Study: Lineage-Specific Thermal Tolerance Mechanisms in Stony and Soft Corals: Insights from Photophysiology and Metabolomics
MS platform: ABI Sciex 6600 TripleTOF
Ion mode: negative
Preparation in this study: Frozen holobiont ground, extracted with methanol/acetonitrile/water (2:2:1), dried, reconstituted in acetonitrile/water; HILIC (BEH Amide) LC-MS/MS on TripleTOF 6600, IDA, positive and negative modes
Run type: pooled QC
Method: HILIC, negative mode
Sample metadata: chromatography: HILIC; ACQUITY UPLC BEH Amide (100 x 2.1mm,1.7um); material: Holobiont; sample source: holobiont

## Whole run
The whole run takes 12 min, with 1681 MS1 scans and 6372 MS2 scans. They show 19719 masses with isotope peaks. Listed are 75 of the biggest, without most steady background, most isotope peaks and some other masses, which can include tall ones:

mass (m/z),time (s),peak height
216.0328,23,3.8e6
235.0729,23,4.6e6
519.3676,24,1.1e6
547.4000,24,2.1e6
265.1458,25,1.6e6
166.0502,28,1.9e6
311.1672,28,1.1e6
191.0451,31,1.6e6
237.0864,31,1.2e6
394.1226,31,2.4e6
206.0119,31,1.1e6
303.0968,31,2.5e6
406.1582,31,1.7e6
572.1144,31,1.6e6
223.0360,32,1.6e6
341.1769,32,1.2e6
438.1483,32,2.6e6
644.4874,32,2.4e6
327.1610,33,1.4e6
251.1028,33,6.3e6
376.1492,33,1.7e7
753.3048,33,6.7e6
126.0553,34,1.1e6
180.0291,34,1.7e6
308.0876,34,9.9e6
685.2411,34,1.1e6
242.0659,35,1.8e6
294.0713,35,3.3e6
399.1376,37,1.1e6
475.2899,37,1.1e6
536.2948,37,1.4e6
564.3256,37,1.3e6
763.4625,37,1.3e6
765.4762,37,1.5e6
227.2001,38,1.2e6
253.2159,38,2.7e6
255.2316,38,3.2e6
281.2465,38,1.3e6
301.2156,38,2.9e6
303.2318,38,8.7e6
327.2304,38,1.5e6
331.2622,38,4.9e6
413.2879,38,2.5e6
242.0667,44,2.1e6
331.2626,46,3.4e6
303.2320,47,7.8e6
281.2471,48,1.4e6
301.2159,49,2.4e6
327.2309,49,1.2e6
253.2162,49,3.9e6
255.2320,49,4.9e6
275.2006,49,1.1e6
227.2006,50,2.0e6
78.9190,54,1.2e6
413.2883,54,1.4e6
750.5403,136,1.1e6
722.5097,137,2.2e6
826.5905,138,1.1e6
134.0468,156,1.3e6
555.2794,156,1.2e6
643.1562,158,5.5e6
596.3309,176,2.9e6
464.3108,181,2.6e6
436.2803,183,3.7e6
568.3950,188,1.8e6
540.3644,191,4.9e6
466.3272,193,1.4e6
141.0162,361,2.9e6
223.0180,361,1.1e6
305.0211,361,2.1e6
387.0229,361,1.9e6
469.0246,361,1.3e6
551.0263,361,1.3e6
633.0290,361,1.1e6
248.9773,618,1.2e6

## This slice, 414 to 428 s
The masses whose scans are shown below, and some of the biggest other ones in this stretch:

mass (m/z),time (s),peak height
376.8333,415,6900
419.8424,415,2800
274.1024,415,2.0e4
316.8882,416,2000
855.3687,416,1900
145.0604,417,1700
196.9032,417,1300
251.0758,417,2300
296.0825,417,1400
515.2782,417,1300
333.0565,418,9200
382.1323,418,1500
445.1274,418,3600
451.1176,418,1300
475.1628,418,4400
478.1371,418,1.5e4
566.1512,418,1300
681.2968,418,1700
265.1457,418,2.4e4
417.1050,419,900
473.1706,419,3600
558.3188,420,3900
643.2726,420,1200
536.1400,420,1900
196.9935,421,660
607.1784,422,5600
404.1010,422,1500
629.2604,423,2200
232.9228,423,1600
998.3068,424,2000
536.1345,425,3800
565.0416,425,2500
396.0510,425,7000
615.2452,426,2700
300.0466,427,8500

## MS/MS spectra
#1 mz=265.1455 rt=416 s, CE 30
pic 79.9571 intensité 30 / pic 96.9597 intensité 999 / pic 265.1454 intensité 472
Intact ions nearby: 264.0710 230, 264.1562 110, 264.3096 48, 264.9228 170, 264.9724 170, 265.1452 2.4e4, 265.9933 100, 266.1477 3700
[M-H]- of C12H26O4S; probably Dodecyl sulfate, CCCCCCCCCCCCOS(=O)(=O)O or a near isomer. (p = 0.73). Class: Organic sulfuric acids and derivatives.
Chance of each structure for C12H26O4S [M-H]-: Dodecyl sulfate, CCCCCCCCCCCCOS(=O)(=O)O: 0.46; other: 0.54
Fragment ions: 265.1454 C12H25O4S- precursor; 96.9597 HO4S- (loss of C12H24)

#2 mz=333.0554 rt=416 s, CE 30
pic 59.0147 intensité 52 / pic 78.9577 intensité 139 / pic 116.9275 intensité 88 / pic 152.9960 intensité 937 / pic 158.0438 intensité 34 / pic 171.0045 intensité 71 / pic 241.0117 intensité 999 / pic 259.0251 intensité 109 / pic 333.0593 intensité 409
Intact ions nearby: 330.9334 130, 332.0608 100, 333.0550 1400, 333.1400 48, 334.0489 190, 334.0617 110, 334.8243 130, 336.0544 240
Likely formula C9H19O11P ([M-H]-, ion C9H18O11P-). (p = 0.99). Class: Glycerophospholipids.
Chance of each structure for C9H19O11P [M-H]-: Glycerylphosphoinositol, O=P(O)(OCC(O)CO)OC1C(O)C(O)C(O)C(O)C1O: 0.49; O=P(O)(OCC(O)CO)OC1OC(CO)C(O)C(O)C1O: 0.07; O=P(O)(OC(CO)CO)OC1C(O)C(O)C(O)C(O)C1O (in silico): 0.03; other: 0.41
Fragment ions: 333.0593 C9H18O11P- precursor; 259.0251 C6H12O9P- (loss of C3H6O2); 241.0117 C6H10O8P- (loss of C3H8O3); 171.0045 C3H8O6P- (loss of C6H10O5); 152.9960 C3H6O5P- (loss of C6H12O6); 78.9577 O3P-; 59.0147 C2H3O2-

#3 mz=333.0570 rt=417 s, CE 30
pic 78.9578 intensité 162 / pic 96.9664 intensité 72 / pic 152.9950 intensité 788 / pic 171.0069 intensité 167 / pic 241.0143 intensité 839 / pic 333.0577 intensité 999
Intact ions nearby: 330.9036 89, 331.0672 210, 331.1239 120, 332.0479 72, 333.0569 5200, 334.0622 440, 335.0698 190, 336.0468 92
Likely formula C9H19O11P ([M-H]-, ion C9H18O11P-). (p = 1.00). Class: Glycerophospholipids.
Chance of each structure for C9H19O11P [M-H]-: Glycerylphosphoinositol, O=P(O)(OCC(O)CO)OC1C(O)C(O)C(O)C(O)C1O: 0.49; O=P(O)(OCC(O)CO)OC1OC(CO)C(O)C(O)C1O: 0.07; O=P(O)(OC(CO)CO)OC1C(O)C(O)C(O)C(O)C1O (in silico): 0.03; other: 0.41
Fragment ions: 333.0577 C9H18O11P- precursor; 241.0143 C6H10O8P- (loss of C3H8O3); 171.0069 C3H8O6P- (loss of C6H10O5); 152.9950 C3H6O5P- (loss of C6H12O6); 78.9578 O3P-

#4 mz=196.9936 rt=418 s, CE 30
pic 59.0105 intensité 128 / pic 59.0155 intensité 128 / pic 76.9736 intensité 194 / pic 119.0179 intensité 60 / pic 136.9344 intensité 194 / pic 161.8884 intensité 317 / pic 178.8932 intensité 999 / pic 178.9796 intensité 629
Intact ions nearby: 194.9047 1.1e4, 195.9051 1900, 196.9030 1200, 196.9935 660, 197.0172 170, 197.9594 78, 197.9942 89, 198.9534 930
Likely inorganic or metal-containing ion. (p = 0.80) The spectrum may be mixed.

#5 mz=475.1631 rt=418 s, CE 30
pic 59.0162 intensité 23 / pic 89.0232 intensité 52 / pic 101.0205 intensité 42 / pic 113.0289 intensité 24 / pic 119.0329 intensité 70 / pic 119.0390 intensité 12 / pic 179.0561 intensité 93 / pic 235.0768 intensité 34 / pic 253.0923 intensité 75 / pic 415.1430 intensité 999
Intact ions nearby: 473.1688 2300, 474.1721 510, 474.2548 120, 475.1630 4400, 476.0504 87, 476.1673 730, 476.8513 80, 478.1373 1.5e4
Likely formula C15H28O13 ([M+CH3COO]-, ion C17H31O15-). (p = 0.96). Class: Glycerolipids.
Chance of each structure for C15H28O13 [M+CH3COO]-: OCC1OC(OCC(O)COC2OC(CO)C(O)C(O)C2O)C(O)C(O)C1O: 0.08; OCC(O)C(O)C1OC(CO)C(OC2OC(CO)C(O)C(O)C2O)C(O)C1O: 0.03; other: 0.89
Fragment ions: 415.1430 C15H27O13- (loss of C2H4O2); 253.0923 C9H17O8-; 179.0561 C6H11O6-; 119.0329 C4H7O4-; 89.0232 C3H5O3-

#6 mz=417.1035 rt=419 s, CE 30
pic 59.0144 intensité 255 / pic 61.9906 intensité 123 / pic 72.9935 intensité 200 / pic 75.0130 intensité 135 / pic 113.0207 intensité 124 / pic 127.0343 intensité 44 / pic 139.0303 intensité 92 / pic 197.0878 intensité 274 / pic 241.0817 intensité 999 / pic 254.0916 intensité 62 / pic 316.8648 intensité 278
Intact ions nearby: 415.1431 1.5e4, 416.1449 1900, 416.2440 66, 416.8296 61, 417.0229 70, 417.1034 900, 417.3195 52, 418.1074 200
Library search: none. Formula candidates: C18H17N4O8-, score 0.13. Small ions: 72.9935 C2HO3-, 59.0144 C2H3O2-.

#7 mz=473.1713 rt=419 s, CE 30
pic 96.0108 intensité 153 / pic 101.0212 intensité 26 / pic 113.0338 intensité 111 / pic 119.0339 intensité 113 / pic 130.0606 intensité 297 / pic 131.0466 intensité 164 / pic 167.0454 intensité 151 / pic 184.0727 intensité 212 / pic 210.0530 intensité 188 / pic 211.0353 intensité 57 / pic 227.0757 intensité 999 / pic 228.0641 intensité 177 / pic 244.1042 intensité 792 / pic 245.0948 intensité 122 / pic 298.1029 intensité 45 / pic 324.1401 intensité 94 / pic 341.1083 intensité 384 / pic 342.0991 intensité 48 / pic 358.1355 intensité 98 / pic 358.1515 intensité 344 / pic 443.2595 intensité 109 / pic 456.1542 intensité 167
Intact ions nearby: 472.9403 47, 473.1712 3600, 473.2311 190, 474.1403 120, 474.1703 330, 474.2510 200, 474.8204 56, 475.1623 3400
Likely formula C16H26N8O9 ([M-H]-, ion C16H25N8O9-). This scan alone may not settle the call. (p = 0.91).
Chance of each structure for C16H26N8O9 [M-H]-: NCC(=O)NCC(=O)NC(CC(N)=O)C(=O)NC(CC(N)=O)C(=O)NC(CC(N)=O)C(=O)O: 0.07; NC(=O)CC(N)C(=O)NC(CC(N)=O)C(=O)NC(CC(N)=O)C(=O)NC(CC(N)=O)C(=O)O (in silico): 0.05; NC(=O)CC(N)C(=O)NCC(=O)NCC(=O)NC(CC(N)=O)C(=O)NC(CC(N)=O)C(=O)O: 0.05; NCC(=O)NCC(=O)NCC(=O)NCC(=O)NCC(=O)NCC(=O)NCC(=O)NCC(=O)O: 0.04; NCC(=O)NCC(=O)NCC(=O)NCC(=O)NC(CC(N)=O)C(=O)NC(CC(N)=O)C(=O)O: 0.03; other: 0.76
Fragment ions: 184.0727 C7H10N3O3-; 167.0454 C7H7N2O3-; 131.0466 C4H7N2O3-; 119.0339 C4H7O4-; 96.0108 C4H2NO2-

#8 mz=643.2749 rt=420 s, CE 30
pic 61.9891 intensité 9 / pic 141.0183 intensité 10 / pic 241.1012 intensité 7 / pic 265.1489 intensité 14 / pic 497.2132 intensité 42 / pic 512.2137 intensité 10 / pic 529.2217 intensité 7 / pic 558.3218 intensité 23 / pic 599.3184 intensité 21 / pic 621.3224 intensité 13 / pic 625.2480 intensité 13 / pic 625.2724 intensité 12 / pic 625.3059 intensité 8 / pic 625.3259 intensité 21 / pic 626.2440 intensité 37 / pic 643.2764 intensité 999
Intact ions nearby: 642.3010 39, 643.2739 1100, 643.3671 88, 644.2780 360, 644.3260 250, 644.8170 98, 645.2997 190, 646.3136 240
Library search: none. No confident formula. Mass differences fit NH3 to 626.2440, C6H10O4 to 497.2132.

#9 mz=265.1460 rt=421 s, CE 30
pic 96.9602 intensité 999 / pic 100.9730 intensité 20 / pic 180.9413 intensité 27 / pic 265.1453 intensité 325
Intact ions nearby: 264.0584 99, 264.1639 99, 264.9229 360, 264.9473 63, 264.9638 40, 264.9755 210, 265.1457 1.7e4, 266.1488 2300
Best ion formula, uncertain: C12H25O4S-. (p = 0.60).
Fragment ions: 265.1453 C12H25O4S- precursor; 96.9602 HO4S- (loss of C12H24)

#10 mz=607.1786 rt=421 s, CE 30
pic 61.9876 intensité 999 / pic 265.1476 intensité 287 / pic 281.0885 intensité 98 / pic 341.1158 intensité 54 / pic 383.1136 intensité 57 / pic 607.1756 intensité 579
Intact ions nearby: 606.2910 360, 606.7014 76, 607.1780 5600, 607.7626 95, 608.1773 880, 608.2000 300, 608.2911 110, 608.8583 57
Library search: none. Formula candidates: C27H31N2O14-, score 0.12.

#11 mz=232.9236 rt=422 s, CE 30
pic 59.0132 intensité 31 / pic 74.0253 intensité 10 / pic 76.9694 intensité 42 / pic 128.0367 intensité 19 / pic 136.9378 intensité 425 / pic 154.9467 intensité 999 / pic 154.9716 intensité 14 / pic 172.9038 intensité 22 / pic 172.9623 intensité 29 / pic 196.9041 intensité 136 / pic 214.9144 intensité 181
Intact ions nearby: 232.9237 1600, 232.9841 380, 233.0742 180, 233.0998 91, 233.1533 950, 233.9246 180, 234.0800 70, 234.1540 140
Likely inorganic or metal-containing ion. (p = 0.80) The spectrum may be mixed.

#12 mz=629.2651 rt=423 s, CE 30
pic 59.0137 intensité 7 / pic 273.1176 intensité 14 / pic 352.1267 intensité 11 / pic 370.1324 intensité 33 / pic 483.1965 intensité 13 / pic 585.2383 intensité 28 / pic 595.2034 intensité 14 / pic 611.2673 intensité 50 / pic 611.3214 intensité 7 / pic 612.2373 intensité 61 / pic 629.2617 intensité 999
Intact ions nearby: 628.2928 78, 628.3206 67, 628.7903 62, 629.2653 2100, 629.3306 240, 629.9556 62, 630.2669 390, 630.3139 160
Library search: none. No confident formula. Mass differences fit NH3 to 612.2373. Small ions: 59.0137 C2H3O2-.

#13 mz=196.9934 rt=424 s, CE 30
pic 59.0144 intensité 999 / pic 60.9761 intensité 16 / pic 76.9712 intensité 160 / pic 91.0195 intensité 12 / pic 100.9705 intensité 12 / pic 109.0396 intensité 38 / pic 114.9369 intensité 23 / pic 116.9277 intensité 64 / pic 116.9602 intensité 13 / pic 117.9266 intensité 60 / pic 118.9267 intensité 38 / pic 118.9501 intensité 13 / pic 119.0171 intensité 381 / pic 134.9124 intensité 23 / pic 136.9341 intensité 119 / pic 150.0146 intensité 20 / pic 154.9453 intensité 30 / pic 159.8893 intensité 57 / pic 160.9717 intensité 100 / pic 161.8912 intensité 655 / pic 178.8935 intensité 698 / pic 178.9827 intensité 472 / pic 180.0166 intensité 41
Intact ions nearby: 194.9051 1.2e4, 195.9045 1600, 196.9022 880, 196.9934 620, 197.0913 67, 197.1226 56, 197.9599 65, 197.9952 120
Likely inorganic or metal-containing ion. (p = 0.80) The spectrum may be mixed.

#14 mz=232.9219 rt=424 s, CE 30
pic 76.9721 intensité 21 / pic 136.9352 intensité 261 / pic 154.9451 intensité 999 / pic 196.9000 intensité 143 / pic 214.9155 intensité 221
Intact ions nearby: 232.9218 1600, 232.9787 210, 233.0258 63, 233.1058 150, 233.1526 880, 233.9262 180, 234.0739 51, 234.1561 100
Likely inorganic or metal-containing ion. (p = 0.80)

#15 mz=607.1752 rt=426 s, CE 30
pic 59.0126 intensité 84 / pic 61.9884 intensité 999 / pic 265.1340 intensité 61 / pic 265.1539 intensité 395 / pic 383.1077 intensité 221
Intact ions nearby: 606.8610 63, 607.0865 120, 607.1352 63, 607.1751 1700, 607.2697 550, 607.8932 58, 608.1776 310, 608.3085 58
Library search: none. Formula candidates: C27H31N2O14-, score 0.23. Small ions: 59.0126 C2H3O2-.

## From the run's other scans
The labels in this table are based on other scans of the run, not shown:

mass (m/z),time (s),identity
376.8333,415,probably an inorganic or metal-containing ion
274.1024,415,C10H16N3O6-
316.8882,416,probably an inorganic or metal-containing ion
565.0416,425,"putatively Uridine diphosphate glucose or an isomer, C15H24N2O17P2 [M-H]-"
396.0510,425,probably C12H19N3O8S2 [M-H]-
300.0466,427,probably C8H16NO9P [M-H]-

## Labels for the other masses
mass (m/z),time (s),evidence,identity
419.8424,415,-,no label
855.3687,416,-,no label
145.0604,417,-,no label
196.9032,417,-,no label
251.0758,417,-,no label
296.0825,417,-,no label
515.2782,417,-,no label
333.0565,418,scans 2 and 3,probably C9H19O11P [M-H]-
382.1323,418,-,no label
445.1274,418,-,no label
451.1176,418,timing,probably [M+Cl]- of the molecule that gives 475.1628 (C15H28O13)
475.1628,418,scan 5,probably C15H28O13 [M+CH3COO]-
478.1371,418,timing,probably [M+NO3]- of the molecule that gives 475.1628 (C15H28O13)
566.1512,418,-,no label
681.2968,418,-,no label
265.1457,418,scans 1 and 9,"likely Dodecyl sulfate or an isomer, C12H26O4S [M-H]-, usually a lab contaminant"
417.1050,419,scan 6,no label
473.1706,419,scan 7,probably C16H26N8O9 [M-H]-
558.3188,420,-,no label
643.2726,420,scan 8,no label
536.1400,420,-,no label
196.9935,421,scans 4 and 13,probably an inorganic or metal-containing ion
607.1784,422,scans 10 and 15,no label
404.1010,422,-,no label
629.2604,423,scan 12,no label
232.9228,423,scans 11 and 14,probably an inorganic or metal-containing ion
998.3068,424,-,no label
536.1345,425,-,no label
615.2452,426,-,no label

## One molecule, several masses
- At 418 s, 3 masses probably come from one molecule, C15H28O13: 475.1628 [M+CH3COO]-, 451.1176 [M+Cl]- and 478.1371 [M+NO3]-.